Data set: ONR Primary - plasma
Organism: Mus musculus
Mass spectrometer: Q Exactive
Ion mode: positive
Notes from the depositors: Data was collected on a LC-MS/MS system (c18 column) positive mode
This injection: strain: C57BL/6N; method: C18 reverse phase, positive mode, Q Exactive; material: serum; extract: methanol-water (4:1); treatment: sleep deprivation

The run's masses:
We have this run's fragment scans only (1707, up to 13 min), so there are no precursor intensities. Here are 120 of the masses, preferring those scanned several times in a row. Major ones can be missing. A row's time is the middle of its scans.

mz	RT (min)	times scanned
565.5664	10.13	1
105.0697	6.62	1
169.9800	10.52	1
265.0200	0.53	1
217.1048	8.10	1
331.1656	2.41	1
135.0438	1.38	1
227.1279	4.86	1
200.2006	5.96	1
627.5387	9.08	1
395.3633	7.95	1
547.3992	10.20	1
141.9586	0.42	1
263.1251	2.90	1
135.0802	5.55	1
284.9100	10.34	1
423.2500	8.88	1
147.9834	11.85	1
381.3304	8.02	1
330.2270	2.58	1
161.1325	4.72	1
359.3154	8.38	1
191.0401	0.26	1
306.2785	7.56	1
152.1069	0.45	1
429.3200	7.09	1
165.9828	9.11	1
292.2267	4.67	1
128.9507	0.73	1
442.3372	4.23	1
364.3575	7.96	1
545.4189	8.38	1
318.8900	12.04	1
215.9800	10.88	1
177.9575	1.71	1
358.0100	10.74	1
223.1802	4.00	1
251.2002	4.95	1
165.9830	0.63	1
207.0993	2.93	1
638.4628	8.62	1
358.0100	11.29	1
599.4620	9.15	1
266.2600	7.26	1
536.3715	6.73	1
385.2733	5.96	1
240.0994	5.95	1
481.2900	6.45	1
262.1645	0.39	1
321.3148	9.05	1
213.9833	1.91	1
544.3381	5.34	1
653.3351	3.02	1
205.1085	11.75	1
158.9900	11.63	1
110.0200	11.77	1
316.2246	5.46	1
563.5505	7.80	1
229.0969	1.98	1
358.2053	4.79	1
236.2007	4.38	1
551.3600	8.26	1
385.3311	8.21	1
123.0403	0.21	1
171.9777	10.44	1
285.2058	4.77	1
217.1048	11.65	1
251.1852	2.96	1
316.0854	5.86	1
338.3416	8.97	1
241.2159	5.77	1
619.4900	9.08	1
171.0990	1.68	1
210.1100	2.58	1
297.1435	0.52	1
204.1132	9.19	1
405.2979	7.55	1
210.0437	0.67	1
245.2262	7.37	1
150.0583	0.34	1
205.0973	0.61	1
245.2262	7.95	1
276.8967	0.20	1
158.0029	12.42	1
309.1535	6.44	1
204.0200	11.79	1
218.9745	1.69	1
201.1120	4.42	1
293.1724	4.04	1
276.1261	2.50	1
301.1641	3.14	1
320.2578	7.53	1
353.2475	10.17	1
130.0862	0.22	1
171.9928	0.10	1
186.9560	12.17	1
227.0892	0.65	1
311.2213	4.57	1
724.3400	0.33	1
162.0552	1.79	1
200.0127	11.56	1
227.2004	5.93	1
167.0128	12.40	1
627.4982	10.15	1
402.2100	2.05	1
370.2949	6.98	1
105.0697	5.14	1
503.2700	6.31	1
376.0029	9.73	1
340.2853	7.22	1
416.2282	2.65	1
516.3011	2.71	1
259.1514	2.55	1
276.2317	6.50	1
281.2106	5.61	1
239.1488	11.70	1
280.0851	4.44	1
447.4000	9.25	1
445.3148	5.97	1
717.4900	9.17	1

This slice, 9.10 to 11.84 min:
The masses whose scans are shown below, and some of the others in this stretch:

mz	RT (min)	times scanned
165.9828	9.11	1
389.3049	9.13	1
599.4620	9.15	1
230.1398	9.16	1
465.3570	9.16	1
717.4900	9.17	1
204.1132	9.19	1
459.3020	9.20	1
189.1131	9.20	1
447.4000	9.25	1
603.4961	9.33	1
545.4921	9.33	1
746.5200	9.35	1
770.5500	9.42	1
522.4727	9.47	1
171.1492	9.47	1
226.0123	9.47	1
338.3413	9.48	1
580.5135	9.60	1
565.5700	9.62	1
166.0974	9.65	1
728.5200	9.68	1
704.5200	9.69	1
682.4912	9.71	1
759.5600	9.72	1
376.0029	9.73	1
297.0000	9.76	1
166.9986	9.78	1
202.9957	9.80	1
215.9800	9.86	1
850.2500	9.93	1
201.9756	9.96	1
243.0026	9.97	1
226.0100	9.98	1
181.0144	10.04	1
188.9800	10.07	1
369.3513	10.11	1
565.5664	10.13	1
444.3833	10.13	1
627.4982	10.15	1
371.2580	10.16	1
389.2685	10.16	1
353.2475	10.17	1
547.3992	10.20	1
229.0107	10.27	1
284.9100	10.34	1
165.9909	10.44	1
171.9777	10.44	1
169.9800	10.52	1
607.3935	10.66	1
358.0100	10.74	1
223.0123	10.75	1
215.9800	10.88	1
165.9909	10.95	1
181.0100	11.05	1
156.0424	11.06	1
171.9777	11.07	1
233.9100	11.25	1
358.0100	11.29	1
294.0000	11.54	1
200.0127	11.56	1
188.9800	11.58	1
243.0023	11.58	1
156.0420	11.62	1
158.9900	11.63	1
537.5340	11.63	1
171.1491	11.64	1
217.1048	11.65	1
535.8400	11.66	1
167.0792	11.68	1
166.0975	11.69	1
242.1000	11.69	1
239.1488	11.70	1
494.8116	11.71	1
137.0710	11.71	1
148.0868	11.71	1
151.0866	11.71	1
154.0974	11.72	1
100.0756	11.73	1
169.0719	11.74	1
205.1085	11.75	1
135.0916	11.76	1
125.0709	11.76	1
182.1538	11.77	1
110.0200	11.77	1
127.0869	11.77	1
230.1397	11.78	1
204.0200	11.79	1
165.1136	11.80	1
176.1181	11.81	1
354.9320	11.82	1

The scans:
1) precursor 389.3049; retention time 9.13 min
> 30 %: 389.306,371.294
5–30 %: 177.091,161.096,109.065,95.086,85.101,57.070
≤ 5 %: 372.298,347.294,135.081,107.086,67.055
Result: Ion formula C25H41O3+; adduct and structure open. Confidence 0.98.
Peak assignments:
m/z 57.070 C4H9+
m/z 67.055 C5H7+
m/z 85.101 C6H13+
m/z 95.086 C7H11+
m/z 107.086 C8H11+
m/z 109.065 C7H9O+
m/z 135.081 C9H11O+
m/z 161.096 C11H13O+
m/z 177.091 C11H13O2+
m/z 347.294 C23H39O2+
m/z 371.294 C25H39O2+
m/z 389.306 precursor

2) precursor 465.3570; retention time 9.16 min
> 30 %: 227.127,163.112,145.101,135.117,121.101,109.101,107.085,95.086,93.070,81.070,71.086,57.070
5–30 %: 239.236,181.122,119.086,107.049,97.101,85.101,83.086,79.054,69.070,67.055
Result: Ion formula C28H49O5+; adduct and structure open. Confidence 0.97.
Peak assignments:
m/z 57.070 C4H9+
m/z 67.055 C5H7+
m/z 69.070 C5H9+
m/z 71.086 C5H11+
m/z 79.054 C6H7+
m/z 81.070 C6H9+
m/z 83.086 C6H11+
m/z 85.101 C6H13+
m/z 93.070 C7H9+
m/z 95.086 C7H11+
m/z 97.101 C7H13+
m/z 107.049 C7H7O+
m/z 107.085 C8H11+
m/z 109.101 C8H13+
m/z 119.086 C9H11+
m/z 121.101 C9H13+
m/z 135.117 C10H15+
m/z 145.101 C11H13+
m/z 163.112 C11H15O+
m/z 181.122 C11H17O2+
m/z 227.127 C12H19O4+
m/z 239.236 C16H31O+

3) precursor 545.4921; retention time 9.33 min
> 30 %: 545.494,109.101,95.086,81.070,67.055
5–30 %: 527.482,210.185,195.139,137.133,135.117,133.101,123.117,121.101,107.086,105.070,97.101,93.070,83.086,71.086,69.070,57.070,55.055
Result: A weak lead: FA 36:3;O2, C36H66O4, [M+H-H2O]+. Confidence 0.59.
Peak assignments:
m/z 55.055 C4H7+
m/z 57.070 C4H9+
m/z 67.055 C5H7+
m/z 69.070 C5H9+
m/z 71.086 C5H11+
m/z 81.070 C6H9+
m/z 83.086 C6H11+
m/z 93.070 C7H9+
m/z 95.086 C7H11+
m/z 97.101 C7H13+
m/z 105.070 C8H9+
m/z 107.086 C8H11+
m/z 109.101 C8H13+
m/z 121.101 C9H13+
m/z 123.117 C9H15+
m/z 133.101 C10H13+
m/z 135.117 C10H15+
m/z 137.133 C10H17+
m/z 195.139 C12H19O2+
m/z 527.482 C36H63O2+
m/z 545.494 precursor

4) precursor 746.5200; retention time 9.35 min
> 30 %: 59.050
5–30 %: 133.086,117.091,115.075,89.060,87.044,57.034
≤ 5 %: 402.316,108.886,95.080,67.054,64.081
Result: Tentative formulas, best first: C43H72NO9+ 0.80. The first would be C43H71NO9 as [M+H]+. If C43H72NO9+: fragment formulas: 402.316 C29H40N+, 117.091 C6H13O2+, 115.075 C6H11O2+, 87.044 C4H7O2+, 67.054 C5H7+, 59.050 C3H7O+, 57.034 C3H5O+.

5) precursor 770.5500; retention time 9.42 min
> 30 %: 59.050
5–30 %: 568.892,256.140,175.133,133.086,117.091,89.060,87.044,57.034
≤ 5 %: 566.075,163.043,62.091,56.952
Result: Small ions: 133.086 C6H13O3+, 117.091 C6H13O2+, 89.060 C4H9O2+, 87.044 C4H7O2+, 59.050 C3H7O+, 57.034 C3H5O+.

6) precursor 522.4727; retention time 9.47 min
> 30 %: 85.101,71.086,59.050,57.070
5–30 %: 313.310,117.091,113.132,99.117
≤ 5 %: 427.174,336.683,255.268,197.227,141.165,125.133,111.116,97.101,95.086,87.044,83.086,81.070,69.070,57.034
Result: C29H64NO6+; most likely C29H60O6 as [M+NH4]+. No structure assigned. Confidence 0.95. Class: Organooxygen compounds.
Chance of each structure for C29H60O6 [M+NH4]+:
0.15 CCCCCCCCCCCCCCOCC(C)OCC(C)OCC(C)OCC(C)OCC(C)O (in silico)
0.85 not listed
Peak assignments:
m/z 57.070 C4H9+
m/z 59.050 C3H7O+
m/z 71.086 C5H11+
m/z 85.101 C6H13+
m/z 99.117 C7H15+
m/z 113.132 C8H17+
m/z 117.091 C6H13O2+
m/z 255.268 C17H35O+

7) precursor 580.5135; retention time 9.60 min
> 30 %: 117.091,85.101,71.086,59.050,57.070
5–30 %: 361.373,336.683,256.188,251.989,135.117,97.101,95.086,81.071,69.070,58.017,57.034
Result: C32H70NO7+; most likely C32H66O7 as [M+NH4]+. No structure assigned. Confidence 0.91.
Chance of each structure for C32H66O7 [M+NH4]+:
0.20 CCCCCCCCCCCCCCOCC(C)OCC(C)OCC(C)OCC(C)OCC(C)OCC(C)O (in silico)
0.80 not listed
Peak assignments:
m/z 57.034 C3H5O+
m/z 57.070 C4H9+
m/z 59.050 C3H7O+
m/z 69.070 C5H9+
m/z 71.086 C5H11+
m/z 81.071 C6H9+
m/z 85.101 C6H13+
m/z 95.086 C7H11+
m/z 97.101 C7H13+
m/z 117.091 C6H13O2+
m/z 135.117 C10H15+

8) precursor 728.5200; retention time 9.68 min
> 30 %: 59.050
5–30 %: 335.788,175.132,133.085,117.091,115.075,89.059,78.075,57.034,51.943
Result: Small ions: 117.091 C6H13O2+, 115.075 C6H11O2+, 89.059 C4H9O2+, 59.050 C3H7O+, 57.034 C3H5O+. Tentative formulas, best first: C42H70N3O7+ 0.22.

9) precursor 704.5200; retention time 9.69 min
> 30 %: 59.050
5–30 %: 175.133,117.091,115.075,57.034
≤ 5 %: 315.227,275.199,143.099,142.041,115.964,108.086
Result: Small ions: 117.091 C6H13O2+, 59.050 C3H7O+, 57.034 C3H5O+.

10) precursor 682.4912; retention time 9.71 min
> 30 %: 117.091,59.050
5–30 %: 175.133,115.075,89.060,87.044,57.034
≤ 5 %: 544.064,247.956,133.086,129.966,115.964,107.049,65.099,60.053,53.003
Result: Small ions: 117.091 C6H13O2+, 115.075 C6H11O2+, 89.060 C4H9O2+, 87.044 C4H7O2+, 59.050 C3H7O+, 57.034 C3H5O+.

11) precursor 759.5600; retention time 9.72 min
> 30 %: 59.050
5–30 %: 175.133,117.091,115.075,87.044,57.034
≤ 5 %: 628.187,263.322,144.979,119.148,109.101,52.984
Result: Tentative formulas, best first: C42H79O11+ 0.68; C40H80NaO11+ 0.08. The first would be C42H78O11 as [M+H]+. If C42H79O11+: assigned ions: 175.133 C9H19O3+, 117.091 C6H13O2+, 115.075 C6H11O2+, 87.044 C4H7O2+, 59.050 C3H7O+, 57.034 C3H5O+.

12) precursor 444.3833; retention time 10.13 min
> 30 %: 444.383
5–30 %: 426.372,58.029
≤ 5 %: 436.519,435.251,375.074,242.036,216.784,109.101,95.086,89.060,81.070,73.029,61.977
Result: Ion formula C29H50NO2+; adduct and structure open. Confidence 0.99.
Peak assignments:
m/z 58.029 C2H4NO+
m/z 73.029 C3H5O2+
m/z 81.070 C6H9+
m/z 95.086 C7H11+
m/z 109.101 C8H13+
m/z 426.372 C29H48NO+
m/z 444.383 precursor

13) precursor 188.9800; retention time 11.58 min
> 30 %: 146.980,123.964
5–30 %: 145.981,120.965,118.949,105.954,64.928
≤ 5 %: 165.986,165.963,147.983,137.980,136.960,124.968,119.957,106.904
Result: Likely inorganic or metal-containing ion. Confidence 0.80.

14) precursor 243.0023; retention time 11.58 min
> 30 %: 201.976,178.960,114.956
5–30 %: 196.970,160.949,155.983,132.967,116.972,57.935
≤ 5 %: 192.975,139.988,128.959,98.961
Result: Likely inorganic or metal-containing ion. Confidence 0.80.

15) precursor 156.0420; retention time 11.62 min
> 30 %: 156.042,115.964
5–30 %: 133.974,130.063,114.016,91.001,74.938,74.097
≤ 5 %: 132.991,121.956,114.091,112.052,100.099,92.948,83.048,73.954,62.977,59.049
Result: Likely inorganic or metal-containing ion. This scan alone may not settle the call. Confidence 0.78.

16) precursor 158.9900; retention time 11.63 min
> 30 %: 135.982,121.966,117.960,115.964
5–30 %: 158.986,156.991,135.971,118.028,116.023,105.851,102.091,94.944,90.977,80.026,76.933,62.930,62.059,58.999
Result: Likely inorganic or metal-containing ion. Confidence 0.80.

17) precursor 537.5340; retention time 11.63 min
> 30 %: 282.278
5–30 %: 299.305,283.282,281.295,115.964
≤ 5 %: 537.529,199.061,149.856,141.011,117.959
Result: Tentatively N-[2-(hexadecanoylamino)ethyl]hexadecanamide, CCCCCCCCCCCCCCCC(=O)NCCNC(=O)CCCCCCCCCCCCCCC or a related isomer (C34H68N2O2, [M+H]+). Confidence 0.68.
Peak assignments:
m/z 281.295 C18H37N2+
m/z 282.278 C18H36NO+
m/z 299.305 C18H39N2O+

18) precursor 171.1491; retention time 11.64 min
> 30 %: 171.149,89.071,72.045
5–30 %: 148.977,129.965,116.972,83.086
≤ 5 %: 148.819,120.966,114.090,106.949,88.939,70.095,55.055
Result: C9H19N2O+; most likely C9H18N2O as [M+H]+. No structure assigned. Confidence 0.89.
Chance of each structure for C9H18N2O [M+H]+:
0.27 3-Cyclohexyl-1,1-dimethylurea, CN(C)C(=O)NC1CCCCC1
0.73 not listed
Peak assignments:
m/z 72.045 C3H6NO+
m/z 83.086 C6H11+
m/z 89.071 C3H9N2O+
m/z 171.149 precursor

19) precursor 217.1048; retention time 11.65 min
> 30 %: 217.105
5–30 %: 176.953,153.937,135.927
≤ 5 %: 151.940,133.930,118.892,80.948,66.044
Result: Likely inorganic or metal-containing ion. Confidence 0.80.

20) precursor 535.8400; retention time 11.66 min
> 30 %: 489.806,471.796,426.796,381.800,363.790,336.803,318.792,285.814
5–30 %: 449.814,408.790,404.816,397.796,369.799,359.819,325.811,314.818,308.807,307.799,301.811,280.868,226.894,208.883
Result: Likely inorganic or metal-containing ion. Confidence 0.80.

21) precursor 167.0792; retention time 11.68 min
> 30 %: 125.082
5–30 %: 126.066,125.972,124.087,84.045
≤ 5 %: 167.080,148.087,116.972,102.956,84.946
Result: Small ions: 126.066 C5H8N3O+, 125.082 C5H9N4+, 84.045 C4H6NO+.

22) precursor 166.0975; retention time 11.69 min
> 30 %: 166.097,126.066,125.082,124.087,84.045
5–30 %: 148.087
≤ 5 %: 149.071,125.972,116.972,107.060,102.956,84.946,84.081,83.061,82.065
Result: Ion formula C8H12N3O+; adduct and structure open. Confidence 1.00.
Peak assignments:
m/z 83.061 C4H7N2+
m/z 84.045 C4H6NO+
m/z 107.060 C6H7N2+
m/z 124.087 C6H10N3+
m/z 126.066 C5H8N3O+
m/z 148.087 C8H10N3+
m/z 166.097 precursor

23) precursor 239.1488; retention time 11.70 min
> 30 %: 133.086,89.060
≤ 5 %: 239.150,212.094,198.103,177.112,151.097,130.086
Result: [M+H]+ of C10H22O6, probably pentaethylene glycol, OCCOCCOCCOCCOCCO. Confidence 0.89.
Chance of each structure for C10H22O6 [M+H]+:
0.89 pentaethylene glycol, OCCOCCOCCOCCOCCO
0.11 not listed
Peak assignments:
m/z 89.060 C4H9O2+ (*CCOCCO)
m/z 133.086 C6H13O3+ (*CCOCCOCCO)
m/z 239.150 precursor

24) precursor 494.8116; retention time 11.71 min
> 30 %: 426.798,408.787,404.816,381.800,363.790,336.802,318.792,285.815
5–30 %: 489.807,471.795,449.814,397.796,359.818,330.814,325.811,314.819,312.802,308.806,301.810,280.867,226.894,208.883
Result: Likely inorganic or metal-containing ion. Confidence 0.80.

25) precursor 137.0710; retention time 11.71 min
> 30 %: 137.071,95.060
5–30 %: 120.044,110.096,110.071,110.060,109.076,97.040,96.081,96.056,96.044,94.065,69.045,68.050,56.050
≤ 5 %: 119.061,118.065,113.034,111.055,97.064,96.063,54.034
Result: Ion formula C7H9N2O+; adduct and structure open. Confidence 0.99.
Peak assignments:
m/z 54.034 C3H4N+
m/z 56.050 C3H6N+
m/z 68.050 C4H6N+
m/z 69.045 C3H5N2+
m/z 94.065 C6H8N+
m/z 95.060 C5H7N2+
m/z 96.044 C5H6NO+
m/z 97.040 C4H5N2O+
m/z 97.064 C6H9O+
m/z 109.076 C6H9N2+
m/z 110.060 C6H8NO+
m/z 111.055 C5H7N2O+
m/z 119.061 C7H7N2+
m/z 120.044 C7H6NO+
m/z 137.071 precursor

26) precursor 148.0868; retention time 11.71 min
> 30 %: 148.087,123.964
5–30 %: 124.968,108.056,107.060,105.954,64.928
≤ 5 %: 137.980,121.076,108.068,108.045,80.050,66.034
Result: C8H10N3+; most likely C8H9N3 as [M+H]+. No structure assigned.

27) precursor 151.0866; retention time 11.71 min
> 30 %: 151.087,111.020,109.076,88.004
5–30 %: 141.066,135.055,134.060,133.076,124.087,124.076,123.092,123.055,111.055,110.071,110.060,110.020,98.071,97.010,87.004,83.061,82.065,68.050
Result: Ion formula C8H11N2O+; adduct and structure open.

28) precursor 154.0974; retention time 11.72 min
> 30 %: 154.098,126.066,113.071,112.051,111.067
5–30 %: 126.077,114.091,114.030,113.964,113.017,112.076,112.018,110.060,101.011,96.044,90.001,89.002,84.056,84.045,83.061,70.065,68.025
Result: Ion formula C7H12N3O+; adduct and structure open. Confidence 0.99.
Peak assignments:
m/z 70.065 C4H8N+
m/z 83.061 C4H7N2+
m/z 84.045 C4H6NO+
m/z 84.056 C3H6N3+
m/z 96.044 C5H6NO+
m/z 110.060 C6H8NO+
m/z 112.051 C4H6N3O+
m/z 112.076 C6H10NO+
m/z 113.071 C5H9N2O+
m/z 114.091 C6H12NO+
m/z 126.066 C5H8N3O+
m/z 154.098 precursor

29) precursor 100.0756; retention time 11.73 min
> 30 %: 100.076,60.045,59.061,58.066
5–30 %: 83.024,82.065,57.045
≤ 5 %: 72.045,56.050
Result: C5H10NO+; most likely C5H9NO as [M+H]+. No structure assigned. Confidence 0.86.
Chance of each structure for C5H9NO [M+H]+:
0.07 N-[(Z)-prop-1-enyl]acetamide, CC=CNC(C)=O
0.05 N-prop-1-en-2-ylacetamide, C=C(C)NC(C)=O
0.88 not listed
Peak assignments:
m/z 58.066 C3H8N+
m/z 60.045 C2H6NO+
m/z 82.065 C5H8N+
m/z 100.076 precursor

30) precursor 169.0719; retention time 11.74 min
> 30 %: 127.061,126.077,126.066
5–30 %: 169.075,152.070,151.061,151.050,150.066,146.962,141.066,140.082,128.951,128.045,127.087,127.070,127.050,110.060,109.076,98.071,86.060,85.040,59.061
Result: C6H9N4O2+; most likely C6H8N4O2 as [M+H]+. No structure assigned. Confidence 0.79.
Peak assignments:
m/z 59.061 C2H7N2+
m/z 85.040 C3H5N2O+
m/z 86.060 C4H8NO+
m/z 98.071 C4H8N3+
m/z 126.066 C5H8N3O+
m/z 127.050 C5H7N2O2+
m/z 127.061 C4H7N4O+
m/z 128.045 C4H6N3O2+
m/z 151.061 C6H7N4O+

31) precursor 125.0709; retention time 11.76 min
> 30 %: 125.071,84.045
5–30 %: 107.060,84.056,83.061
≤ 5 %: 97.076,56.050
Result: Ion formula C6H9N2O+; adduct and structure open. Confidence 1.00.
Peak assignments:
m/z 56.050 C3H6N+
m/z 83.061 C4H7N2+
m/z 84.045 C4H6NO+
m/z 97.076 C5H9N2+
m/z 107.060 C6H7N2+
m/z 125.071 precursor

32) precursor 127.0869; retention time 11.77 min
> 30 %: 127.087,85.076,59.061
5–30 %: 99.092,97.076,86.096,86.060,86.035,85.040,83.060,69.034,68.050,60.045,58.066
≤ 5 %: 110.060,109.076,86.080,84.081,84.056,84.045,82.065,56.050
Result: C6H11N2O+; most likely C6H10N2O as [M+H]+. No structure assigned. Confidence 0.88.
Chance of each structure for C6H10N2O [M+H]+:
0.08 CC=CC(=O)NC(C)=N (in silico)
0.06 2,6-dimethyl-4,5-dihydropyrimidin-4-ol, CC1=NC(C)=NC(O)C1
0.05 2-methyl-1,4,5,6-tetrahydro-1,3-diazepin-7-one, CC1=NCCCC(=O)N1
0.05 N-(methyliminomethyl)but-2-enamide, CC=CC(=O)NC=NC
0.76 not listed
Peak assignments:
m/z 56.050 C3H6N+
m/z 58.066 C3H8N+
m/z 59.061 C2H7N2+
m/z 60.045 C2H6NO+
m/z 68.050 C4H6N+
m/z 69.034 C4H5O+
m/z 82.065 C5H8N+
m/z 83.060 C4H7N2+
m/z 84.045 C4H6NO+
m/z 85.040 C3H5N2O+
m/z 85.076 C4H9N2+
m/z 86.060 C4H8NO+
m/z 97.076 C5H9N2+
m/z 99.092 C5H11N2+
m/z 109.076 C6H9N2+
m/z 110.060 C6H8NO+
m/z 127.087 precursor

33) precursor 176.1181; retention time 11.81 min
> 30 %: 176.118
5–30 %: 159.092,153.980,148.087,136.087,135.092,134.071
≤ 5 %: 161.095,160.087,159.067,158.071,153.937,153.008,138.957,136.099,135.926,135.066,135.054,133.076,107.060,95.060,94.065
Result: Ion formula C10H14N3+; adduct and structure open. Confidence 0.99.
Peak assignments:
m/z 94.065 C6H8N+
m/z 95.060 C5H7N2+
m/z 107.060 C6H7N2+
m/z 133.076 C8H9N2+
m/z 134.071 C7H8N3+
m/z 135.092 C8H11N2+
m/z 136.087 C7H10N3+
m/z 136.099 C8H12N2+•
m/z 148.087 C8H10N3+
m/z 159.092 C10H11N2+
m/z 160.087 C9H10N3+
m/z 161.095 C9H11N3+•
m/z 176.118 precursor

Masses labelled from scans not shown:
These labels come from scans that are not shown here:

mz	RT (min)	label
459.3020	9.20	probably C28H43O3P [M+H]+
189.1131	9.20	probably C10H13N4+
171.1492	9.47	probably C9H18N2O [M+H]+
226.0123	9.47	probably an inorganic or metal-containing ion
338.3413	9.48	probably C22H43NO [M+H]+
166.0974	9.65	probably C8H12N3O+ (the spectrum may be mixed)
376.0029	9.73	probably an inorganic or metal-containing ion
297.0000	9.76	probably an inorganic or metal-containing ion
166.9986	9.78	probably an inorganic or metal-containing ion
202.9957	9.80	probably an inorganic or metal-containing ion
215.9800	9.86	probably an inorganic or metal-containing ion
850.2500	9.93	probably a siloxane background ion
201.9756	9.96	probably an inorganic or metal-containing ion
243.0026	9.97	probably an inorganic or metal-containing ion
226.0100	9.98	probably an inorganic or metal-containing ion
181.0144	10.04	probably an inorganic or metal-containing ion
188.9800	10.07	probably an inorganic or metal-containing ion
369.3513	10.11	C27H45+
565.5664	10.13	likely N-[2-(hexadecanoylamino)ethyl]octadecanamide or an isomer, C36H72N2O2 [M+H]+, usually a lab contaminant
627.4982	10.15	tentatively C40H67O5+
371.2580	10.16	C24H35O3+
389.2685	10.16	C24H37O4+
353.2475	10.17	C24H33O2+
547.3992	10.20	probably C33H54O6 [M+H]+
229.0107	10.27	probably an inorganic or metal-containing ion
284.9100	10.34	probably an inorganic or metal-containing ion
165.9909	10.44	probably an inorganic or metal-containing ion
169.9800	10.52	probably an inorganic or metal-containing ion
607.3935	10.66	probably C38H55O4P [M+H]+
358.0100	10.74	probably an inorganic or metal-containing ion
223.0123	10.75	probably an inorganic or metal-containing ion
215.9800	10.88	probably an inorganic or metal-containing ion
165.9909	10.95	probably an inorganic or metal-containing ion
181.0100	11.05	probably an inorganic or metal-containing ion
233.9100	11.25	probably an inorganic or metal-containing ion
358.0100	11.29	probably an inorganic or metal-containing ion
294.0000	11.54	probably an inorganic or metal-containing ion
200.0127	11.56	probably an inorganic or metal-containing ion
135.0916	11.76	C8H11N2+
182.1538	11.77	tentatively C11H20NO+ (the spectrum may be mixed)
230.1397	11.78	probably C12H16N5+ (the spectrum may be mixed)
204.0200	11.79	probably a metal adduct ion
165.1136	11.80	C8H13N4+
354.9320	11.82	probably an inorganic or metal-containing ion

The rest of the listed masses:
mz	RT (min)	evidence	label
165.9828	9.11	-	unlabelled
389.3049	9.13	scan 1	C25H41O3+
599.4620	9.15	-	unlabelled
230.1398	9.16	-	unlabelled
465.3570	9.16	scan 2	C28H49O5+
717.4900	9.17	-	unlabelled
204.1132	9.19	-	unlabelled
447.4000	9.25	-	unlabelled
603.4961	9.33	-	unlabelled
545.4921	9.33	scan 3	tentatively FA 36:3;O2, C36H66O4 [M+H-H2O]+
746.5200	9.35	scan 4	unlabelled
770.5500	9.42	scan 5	unlabelled
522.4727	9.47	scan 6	probably C29H60O6 [M+NH4]+
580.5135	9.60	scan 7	probably C32H66O7 [M+NH4]+
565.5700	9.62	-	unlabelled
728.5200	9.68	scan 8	unlabelled
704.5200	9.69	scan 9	unlabelled
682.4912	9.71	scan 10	unlabelled
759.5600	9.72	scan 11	unlabelled
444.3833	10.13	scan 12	C29H50NO2+
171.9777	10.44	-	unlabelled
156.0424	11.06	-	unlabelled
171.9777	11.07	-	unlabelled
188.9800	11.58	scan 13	probably an inorganic or metal-containing ion
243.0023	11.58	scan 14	probably an inorganic or metal-containing ion
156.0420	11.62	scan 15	probably an inorganic or metal-containing ion
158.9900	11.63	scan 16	probably an inorganic or metal-containing ion
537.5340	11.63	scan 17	tentatively N-[2-(hexadecanoylamino)ethyl]hexadecanamide or an isomer, C34H68N2O2 [M+H]+, usually a lab contaminant
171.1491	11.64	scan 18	probably C9H18N2O [M+H]+
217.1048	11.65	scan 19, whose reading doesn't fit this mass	unlabelled
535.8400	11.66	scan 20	probably an inorganic or metal-containing ion
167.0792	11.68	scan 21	unlabelled
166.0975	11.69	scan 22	C8H12N3O+
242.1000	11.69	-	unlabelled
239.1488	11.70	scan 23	likely pentaethylene glycol, C10H22O6 [M+H]+, usually a lab contaminant
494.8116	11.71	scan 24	probably an inorganic or metal-containing ion
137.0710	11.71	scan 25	C7H9N2O+
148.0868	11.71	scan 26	probably C8H9N3 [M+H]+
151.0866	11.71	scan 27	probably C8H11N2O+
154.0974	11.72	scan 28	C7H12N3O+
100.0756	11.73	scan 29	probably C5H9NO [M+H]+
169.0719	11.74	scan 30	probably C6H8N4O2 [M+H]+
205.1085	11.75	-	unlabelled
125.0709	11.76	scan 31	C6H9N2O+
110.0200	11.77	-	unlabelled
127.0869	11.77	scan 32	probably C6H10N2O [M+H]+
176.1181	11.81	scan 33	C10H14N3+